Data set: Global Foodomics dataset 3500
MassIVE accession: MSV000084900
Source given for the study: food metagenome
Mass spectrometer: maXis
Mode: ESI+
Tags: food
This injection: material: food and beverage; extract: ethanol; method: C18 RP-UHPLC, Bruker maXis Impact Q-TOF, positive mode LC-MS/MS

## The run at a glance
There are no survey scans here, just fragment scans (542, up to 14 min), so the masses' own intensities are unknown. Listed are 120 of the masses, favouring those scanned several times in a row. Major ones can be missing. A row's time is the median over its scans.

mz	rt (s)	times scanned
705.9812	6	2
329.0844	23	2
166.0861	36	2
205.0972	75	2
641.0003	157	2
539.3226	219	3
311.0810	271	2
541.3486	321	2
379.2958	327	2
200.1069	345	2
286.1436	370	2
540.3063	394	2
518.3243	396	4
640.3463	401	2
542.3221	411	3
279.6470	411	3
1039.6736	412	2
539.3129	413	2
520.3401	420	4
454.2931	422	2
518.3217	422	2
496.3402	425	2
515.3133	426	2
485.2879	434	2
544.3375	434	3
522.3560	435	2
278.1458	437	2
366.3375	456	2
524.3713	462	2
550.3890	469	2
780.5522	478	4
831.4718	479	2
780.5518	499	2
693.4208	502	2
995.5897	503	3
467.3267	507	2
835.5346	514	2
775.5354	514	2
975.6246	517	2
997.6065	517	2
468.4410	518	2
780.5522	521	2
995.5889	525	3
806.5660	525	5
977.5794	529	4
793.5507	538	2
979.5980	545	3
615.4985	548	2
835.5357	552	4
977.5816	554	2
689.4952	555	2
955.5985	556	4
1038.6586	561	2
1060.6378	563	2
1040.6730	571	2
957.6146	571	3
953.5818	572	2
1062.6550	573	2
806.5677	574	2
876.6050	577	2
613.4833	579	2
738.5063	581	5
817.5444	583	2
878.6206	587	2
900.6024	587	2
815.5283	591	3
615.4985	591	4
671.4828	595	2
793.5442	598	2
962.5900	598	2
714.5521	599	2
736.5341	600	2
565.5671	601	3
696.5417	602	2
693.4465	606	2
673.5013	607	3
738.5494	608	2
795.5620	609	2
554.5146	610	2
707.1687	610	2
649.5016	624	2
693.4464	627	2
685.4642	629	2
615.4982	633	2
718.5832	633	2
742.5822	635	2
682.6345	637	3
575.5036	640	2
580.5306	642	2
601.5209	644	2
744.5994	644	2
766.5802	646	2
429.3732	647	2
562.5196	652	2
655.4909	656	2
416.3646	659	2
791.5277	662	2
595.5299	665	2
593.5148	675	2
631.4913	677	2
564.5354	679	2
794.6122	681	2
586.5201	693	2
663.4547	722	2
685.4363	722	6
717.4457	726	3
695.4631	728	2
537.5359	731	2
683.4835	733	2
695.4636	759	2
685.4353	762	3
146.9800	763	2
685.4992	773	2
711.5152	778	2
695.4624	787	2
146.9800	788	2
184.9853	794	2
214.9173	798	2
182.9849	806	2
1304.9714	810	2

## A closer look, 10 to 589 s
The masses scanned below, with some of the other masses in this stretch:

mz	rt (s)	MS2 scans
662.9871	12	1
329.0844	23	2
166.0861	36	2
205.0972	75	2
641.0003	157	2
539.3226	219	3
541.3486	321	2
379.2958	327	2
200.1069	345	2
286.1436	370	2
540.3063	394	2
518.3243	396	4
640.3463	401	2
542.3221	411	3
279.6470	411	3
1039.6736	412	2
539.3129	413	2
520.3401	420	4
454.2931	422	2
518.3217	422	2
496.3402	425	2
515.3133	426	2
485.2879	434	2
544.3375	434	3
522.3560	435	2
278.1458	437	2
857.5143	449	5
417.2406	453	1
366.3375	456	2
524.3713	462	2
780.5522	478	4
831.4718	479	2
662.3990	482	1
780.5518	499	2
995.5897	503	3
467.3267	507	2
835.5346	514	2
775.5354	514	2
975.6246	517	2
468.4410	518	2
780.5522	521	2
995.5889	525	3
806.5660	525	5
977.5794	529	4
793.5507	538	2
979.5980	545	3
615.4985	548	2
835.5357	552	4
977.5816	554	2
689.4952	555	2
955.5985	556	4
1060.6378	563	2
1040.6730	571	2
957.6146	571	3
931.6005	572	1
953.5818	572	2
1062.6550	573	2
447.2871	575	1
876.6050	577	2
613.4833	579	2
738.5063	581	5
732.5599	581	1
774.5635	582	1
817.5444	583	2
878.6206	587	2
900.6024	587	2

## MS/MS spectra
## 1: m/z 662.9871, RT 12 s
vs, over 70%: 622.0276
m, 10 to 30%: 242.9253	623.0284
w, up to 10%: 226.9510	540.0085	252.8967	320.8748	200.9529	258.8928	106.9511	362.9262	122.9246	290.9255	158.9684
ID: Reads as inorganic or metal-containing ion.

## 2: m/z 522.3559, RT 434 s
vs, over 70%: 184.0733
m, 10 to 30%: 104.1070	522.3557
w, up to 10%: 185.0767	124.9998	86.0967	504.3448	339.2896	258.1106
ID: [M+H]+ of LPC 18:1, C26H52NO7P (rule-based lipid annotation).
Annotated peaks:
- 86.0967 C5H12N+
- 104.1070 C5H14NO+
- 124.9998 C2H6O4P+
- 184.0733 C5H15NO4P+
- 504.3448 C26H51NO6P+ loss of H2O
- 522.3557 C26H53NO7P+ precursor

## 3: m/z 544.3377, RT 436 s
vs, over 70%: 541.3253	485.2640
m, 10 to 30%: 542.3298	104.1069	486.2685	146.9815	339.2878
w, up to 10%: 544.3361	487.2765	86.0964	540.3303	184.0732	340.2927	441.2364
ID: Comes out with scan 2, and together they fit one molecule, C26H52NO7P, as [M+H]+ there and [M+Na]+ here. The ion is then C26H52NNaO7P+.

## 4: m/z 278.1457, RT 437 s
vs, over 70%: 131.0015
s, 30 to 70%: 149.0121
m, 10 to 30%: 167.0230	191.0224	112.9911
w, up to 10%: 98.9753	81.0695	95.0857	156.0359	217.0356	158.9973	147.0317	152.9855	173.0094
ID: Fragments with one fitting formula: 95.0857 C7H11+, 81.0695 C6H9+.

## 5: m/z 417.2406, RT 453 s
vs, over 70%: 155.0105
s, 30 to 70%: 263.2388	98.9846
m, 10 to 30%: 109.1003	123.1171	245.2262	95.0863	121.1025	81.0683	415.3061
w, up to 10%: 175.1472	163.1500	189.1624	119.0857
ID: Fragments with one fitting formula: 123.1171 C9H15+, 119.0857 C9H11+, 109.1003 C8H13+.

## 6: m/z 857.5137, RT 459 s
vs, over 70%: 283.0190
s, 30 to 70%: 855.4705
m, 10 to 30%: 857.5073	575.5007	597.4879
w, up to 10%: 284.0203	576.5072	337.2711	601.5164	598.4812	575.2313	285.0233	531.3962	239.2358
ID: Ion C43H79NaO13P+, likely [M+Na]+ of C43H79O13P; structure open. Likely class: Glycerophospholipids. This scan alone may not settle the call.
Annotated peaks:
- 283.0190 C6H13NaO9P+
- 337.2711 C19H38NaO3+
- 597.4879 C39H65O4+
- 857.5073 C43H79NaO13P+ precursor

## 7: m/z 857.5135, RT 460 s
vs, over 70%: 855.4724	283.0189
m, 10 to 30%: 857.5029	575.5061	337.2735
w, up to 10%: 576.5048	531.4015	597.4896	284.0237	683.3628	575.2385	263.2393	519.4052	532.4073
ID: Tentative composition C43H79NaO13P+.

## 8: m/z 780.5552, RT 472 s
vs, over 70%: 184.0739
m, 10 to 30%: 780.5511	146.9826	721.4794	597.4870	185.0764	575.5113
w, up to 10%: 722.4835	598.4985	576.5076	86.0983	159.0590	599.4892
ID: Tentative composition C42H80NNaO8P+. Likely class: Glycerophospholipids.
Annotated peaks:
- 721.4794 C39H71NaO8P+ loss of C3H9N
- 780.5511 C42H80NNaO8P+ precursor

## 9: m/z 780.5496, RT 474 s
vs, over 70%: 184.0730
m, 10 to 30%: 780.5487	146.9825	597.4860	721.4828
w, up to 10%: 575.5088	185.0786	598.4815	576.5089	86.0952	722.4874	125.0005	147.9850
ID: Tentative composition C42H80NNaO8P+. Likely class: Glycerophospholipids.
Annotated peaks:
- 146.9825 C2H5NaO4P+
- 780.5487 C42H80NNaO8P+ precursor

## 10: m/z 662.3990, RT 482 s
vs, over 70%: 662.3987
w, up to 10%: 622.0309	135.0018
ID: Composition C33H57N3NaO9+; not identified further. Another ion of the same compound would help confirm this.

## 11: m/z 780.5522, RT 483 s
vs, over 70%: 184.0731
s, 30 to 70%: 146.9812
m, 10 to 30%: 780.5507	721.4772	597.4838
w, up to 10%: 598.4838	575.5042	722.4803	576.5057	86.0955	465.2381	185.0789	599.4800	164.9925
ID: Tentative composition C42H80NNaO8P+. Likely class: Glycerophospholipids.
Annotated peaks:
- 86.0955 C5H12N+
- 146.9812 C2H5NaO4P+
- 575.5042 C37H67O4+
- 721.4772 C39H71NaO8P+ loss of C3H9N
- 780.5507 C42H80NNaO8P+ precursor

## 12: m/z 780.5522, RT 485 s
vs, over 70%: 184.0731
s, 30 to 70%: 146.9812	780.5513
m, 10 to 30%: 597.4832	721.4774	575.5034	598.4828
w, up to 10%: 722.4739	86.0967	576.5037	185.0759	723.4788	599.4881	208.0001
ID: Tentative composition C42H80NNaO8P+. Likely class: Glycerophospholipids.
Annotated peaks:
- 86.0967 C5H12N+
- 146.9812 C2H5NaO4P+
- 575.5034 C37H67O4+
- 721.4774 C39H71NaO8P+ loss of C3H9N
- 722.4739 C38H70NNaO8P+ loss of C4H10
- 780.5513 C42H80NNaO8P+ precursor

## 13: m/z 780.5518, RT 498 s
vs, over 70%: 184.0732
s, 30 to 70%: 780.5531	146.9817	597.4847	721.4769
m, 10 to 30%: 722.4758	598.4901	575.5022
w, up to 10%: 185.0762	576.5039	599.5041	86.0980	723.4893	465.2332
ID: Tentative composition C42H80NNaO8P+. Likely class: Glycerophospholipids.
Annotated peaks:
- 146.9817 C2H5NaO4P+
- 599.5041 C39H67O4+
- 721.4769 C39H71NaO8P+ loss of C3H9N
- 780.5531 C42H80NNaO8P+ precursor

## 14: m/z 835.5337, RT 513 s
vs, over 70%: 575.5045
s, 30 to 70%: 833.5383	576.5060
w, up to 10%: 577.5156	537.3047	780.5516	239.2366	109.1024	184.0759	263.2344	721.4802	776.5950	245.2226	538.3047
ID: Lipid PI 34:2 (C43H79O13P, [M+H]+); chains and positions are not fixed. Another ion of the same compound would help confirm this.
Annotated peaks:
- 239.2366 C16H31O+
- 537.3047 C22H50O12P+
- 575.5045 C37H67O4+
- 577.5156 C37H69O4+

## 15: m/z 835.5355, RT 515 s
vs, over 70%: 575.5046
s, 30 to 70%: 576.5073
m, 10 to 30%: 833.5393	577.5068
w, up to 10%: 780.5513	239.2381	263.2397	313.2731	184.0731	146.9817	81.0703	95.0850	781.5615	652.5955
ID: Likely the lipid PI 34:2 (C43H79O13P, [M+H]+). Another ion of the same compound would help confirm this.
Annotated peaks:
- 313.2731 C19H37O3+
- 575.5046 C37H67O4+

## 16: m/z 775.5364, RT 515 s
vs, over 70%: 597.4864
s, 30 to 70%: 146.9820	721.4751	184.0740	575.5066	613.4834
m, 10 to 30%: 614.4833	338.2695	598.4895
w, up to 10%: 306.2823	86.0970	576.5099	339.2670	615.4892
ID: Likely the lipid SM 39:8;O3 (C44H75N2O7P, [M+H]+). This scan alone may not settle the call.
Annotated peaks:
- 86.0970 C5H12N+
- 184.0740 C5H15NO4P+
- 338.2695 C20H36NO3+
- 339.2670 C24H35O+

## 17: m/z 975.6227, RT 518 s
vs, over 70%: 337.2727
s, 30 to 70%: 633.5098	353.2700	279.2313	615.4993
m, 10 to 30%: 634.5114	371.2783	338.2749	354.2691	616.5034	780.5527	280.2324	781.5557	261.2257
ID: No annotation.

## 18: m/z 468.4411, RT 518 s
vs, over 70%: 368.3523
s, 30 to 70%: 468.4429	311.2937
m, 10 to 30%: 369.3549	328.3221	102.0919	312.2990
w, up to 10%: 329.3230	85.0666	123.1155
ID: [M+H]+ of C29H57NO3; a weak lead is CCCCCCCCCCCCCCCCCC(=O)OCCN1C(C)(C)CC(O)CC1(C)C or something close to it. Likely class: Fatty Acyls.
Annotated peaks:
- 102.0919 C5H12NO+
- 311.2937 C20H39O2+
- 328.3221 C20H42NO2+
- 368.3523 C23H46NO2+
- 468.4429 C29H58NO3+ precursor

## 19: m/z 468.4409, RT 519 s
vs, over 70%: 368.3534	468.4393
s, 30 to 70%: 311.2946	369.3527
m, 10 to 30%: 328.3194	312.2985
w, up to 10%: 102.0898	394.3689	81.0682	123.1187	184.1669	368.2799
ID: [M+H]+ of C29H57NO3; a weak lead is CCCCCCCCCCCCCCCCCC(=O)OCCN1C(C)(C)CC(O)CC1(C)C or something close to it. Likely class: Fatty Acyls.
Annotated peaks:
- 311.2946 C20H39O2+
- 328.3194 C20H42NO2+
- 368.3534 C23H46NO2+
- 369.3527 C27H45+
- 394.3689 C25H48NO2+ loss of C4H10O
- 468.4393 C29H58NO3+ precursor

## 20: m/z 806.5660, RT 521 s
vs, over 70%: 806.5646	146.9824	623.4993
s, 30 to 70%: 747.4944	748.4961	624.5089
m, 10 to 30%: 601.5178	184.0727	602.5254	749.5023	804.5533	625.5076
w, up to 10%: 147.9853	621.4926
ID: Tentative composition C44H82NNaO8P+. Likely class: Glycerophospholipids.
Annotated peaks:
- 146.9824 C2H5NaO4P+
- 747.4944 C41H73NaO8P+ loss of C3H9N
- 806.5646 C44H82NNaO8P+ precursor

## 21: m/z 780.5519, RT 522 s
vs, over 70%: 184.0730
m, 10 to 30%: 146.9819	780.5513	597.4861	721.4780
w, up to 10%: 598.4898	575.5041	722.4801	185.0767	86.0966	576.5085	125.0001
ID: Tentative composition C42H80NNaO8P+. Likely class: Glycerophospholipids.
Annotated peaks:
- 146.9819 C2H5NaO4P+
- 575.5041 C37H67O4+
- 721.4780 C39H71NaO8P+ loss of C3H9N
- 780.5513 C42H80NNaO8P+ precursor

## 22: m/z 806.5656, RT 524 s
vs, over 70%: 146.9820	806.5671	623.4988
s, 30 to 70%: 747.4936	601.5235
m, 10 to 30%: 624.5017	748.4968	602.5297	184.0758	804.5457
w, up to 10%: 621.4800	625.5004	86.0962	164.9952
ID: Tentative composition C44H82NNaO8P+. Likely class: Glycerophospholipids.
Annotated peaks:
- 86.0962 C5H12N+
- 146.9820 C2H5NaO4P+
- 184.0758 C12H10NO+
- 601.5235 C42H67NO+•
- 747.4936 C41H73NaO8P+ loss of C3H9N
- 806.5671 C44H82NNaO8P+ precursor

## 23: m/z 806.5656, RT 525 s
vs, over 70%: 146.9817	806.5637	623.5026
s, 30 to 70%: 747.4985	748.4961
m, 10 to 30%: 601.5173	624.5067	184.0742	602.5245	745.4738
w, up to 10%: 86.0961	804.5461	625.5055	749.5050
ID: Tentative composition C44H82NNaO8P+. Likely class: Glycerophospholipids.
Annotated peaks:
- 86.0961 C5H12N+
- 146.9817 C2H5NaO4P+
- 806.5637 C44H82NNaO8P+ precursor

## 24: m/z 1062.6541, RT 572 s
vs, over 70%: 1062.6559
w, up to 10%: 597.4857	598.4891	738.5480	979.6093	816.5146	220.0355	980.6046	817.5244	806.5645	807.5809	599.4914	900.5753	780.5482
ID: Ion C52H97NNaO19+, likely [M+Na]+ of C52H97NO19; structure open. Another ion of the same compound would help confirm this.
Annotated peaks:
- 220.0355 C11H8O5+•
- 597.4857 C37H66NaO4+
- 738.5480 C40H77NNaO9+
- 780.5482 C40H78NO13+
- 806.5645 C42H80NO13+
- 817.5244 C41H78NaO14+
- 900.5753 C46H85NaO15+•
- 979.6093 C49H89NO18+•
- 1062.6559 C52H97NNaO19+ precursor

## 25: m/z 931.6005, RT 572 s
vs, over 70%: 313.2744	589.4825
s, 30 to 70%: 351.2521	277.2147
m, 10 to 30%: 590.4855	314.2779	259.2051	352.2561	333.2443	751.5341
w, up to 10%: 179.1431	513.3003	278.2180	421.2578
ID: Precursor loses C6H12O6 to 751.5341.

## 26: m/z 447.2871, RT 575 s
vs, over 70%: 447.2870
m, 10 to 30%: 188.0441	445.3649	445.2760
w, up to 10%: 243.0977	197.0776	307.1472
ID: Composition C28H40NaO3+; not identified further. This scan alone may not settle the call.

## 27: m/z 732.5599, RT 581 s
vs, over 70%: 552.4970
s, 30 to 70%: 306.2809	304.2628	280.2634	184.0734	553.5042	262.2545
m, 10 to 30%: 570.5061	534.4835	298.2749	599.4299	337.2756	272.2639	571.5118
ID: Precursor loses C6H10O5 to 570.5061, C6H12O6 to 552.4970.

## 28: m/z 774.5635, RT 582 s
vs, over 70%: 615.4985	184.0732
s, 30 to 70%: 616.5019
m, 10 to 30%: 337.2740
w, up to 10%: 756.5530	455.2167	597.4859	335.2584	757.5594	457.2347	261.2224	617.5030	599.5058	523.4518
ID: Tentatively the lipid PC 34:2;O (C42H80NO9P, [M+H]+).
Annotated peaks:
- 184.0732 C5H15NO4P+
- 335.2584 C21H35O3+
- 337.2740 C21H37O3+
- 615.4985 C39H67O5+
- 756.5530 C42H79NO8P+ loss of H2O

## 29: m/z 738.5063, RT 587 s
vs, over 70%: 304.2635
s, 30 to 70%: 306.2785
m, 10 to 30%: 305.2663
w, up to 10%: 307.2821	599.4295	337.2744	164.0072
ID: Ion C41H73NO8P+, likely [M+H]+ of C41H72NO8P; structure open. Likely class: Glycerophospholipids.
Annotated peaks:
- 304.2635 C20H34NO+
- 306.2785 C20H36NO+
- 337.2744 C21H37O3+
Possible structures for C41H72NO8P [M+H]+ (probability):
- CCC=CCC=CCC=CCCCCCCCC(=O)OCC(O)COP(=O)(O)OCCNC(=O)CCCCCCCC=CCC=CCCCCC, p=0.50
- other, p=0.50

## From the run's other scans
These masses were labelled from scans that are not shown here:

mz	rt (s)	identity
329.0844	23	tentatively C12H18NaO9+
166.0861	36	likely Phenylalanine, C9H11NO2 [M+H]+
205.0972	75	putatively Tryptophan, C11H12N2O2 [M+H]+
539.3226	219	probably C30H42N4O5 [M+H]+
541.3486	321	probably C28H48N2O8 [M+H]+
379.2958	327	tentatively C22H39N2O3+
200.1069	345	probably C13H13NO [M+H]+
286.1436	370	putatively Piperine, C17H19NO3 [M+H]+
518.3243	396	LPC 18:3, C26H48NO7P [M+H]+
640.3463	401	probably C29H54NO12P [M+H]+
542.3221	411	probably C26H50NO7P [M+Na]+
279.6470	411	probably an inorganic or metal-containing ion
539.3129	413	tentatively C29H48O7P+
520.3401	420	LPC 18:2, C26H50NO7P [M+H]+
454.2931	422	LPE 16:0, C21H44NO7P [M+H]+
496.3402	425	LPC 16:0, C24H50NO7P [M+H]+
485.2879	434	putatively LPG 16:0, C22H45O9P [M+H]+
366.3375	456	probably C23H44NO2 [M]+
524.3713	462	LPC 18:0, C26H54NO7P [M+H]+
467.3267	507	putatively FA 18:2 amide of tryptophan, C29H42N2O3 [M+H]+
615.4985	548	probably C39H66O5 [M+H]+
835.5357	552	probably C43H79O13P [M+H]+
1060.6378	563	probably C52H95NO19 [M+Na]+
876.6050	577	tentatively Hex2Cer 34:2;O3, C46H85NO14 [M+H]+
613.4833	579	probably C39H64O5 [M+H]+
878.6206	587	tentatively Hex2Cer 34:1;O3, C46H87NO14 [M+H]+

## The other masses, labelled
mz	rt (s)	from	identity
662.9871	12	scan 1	probably an inorganic or metal-containing ion
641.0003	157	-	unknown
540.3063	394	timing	probably [M+Na]+ of the molecule that gives 518.3243 (LPC 18:3)
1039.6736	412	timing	probably [2M+H]+ of the molecule that gives 542.3221 (C26H50NO7P)
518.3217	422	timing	probably [M+Na]+ of the molecule that gives 496.3402 (LPC 16:0)
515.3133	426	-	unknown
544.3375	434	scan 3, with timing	probably [M+Na]+ of the molecule that gives 522.3560 (LPC 18:1)
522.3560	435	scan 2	LPC 18:1, C26H52NO7P [M+H]+
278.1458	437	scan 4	unknown
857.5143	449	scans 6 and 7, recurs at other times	probably C43H79O13P [M+Na]+ (perhaps background, or a peak's tail)
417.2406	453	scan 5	unknown
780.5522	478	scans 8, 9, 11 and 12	tentatively C42H80NNaO8P+
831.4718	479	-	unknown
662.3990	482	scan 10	probably C33H57N3NaO9+
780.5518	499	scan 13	tentatively C42H80NNaO8P+
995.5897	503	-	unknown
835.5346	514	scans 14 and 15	likely PI 34:2, C43H79O13P [M+H]+
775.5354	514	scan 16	likely SM 39:8;O3, C44H75N2O7P [M+H]+
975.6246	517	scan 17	unknown
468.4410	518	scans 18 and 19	tentatively CCCCCCCCCCCCCCCCCC(=O)OCCN1C(C)(C)CC(O)CC1(C)C or an isomer, C29H57NO3 [M+H]+, usually a lab contaminant
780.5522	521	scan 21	tentatively C42H80NNaO8P+
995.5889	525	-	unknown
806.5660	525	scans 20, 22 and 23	tentatively C44H82NNaO8P+
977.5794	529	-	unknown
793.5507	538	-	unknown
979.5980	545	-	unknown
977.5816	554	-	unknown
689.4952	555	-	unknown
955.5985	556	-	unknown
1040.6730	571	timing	probably [M+H]+ of the molecule that gives 1062.6550 (C52H97NO19)
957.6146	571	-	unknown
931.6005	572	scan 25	unknown
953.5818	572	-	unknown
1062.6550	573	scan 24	probably C52H97NO19 [M+Na]+
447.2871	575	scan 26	probably C28H40NaO3+
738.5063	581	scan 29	probably C41H72NO8P [M+H]+
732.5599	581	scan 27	unknown
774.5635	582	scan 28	tentatively PC 34:2;O, C42H80NO9P [M+H]+
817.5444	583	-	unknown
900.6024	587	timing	probably [M+Na]+ of the molecule that gives 878.6206 (tentatively Hex2Cer 34:1;O3)

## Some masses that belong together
- At 396 s, 2 masses probably come from one molecule, LPC 18:3 (C26H48NO7P): 518.3243 [M+H]+ and 540.3063 [M+Na]+.
- At 411 s, 2 masses probably come from one molecule, C26H50NO7P: 542.3221 [M+Na]+ and 1039.6736 [2M+H]+.
- At 425 s, 2 masses probably come from one molecule, LPC 16:0 (C24H50NO7P): 496.3402 [M+H]+ and 518.3217 [M+Na]+.
- At 435 s, 2 masses probably come from one molecule, LPC 18:1 (C26H52NO7P): 522.3560 [M+H]+ and 544.3375 [M+Na]+.
- At 573 s, 2 masses probably come from one molecule, C52H97NO19: 1062.6550 [M+Na]+ and 1040.6730 [M+H]+.
- At 587 s, 2 masses probably come from one molecule, tentatively Hex2Cer 34:1;O3 (C46H87NO14): 878.6206 [M+H]+ and 900.6024 [M+Na]+.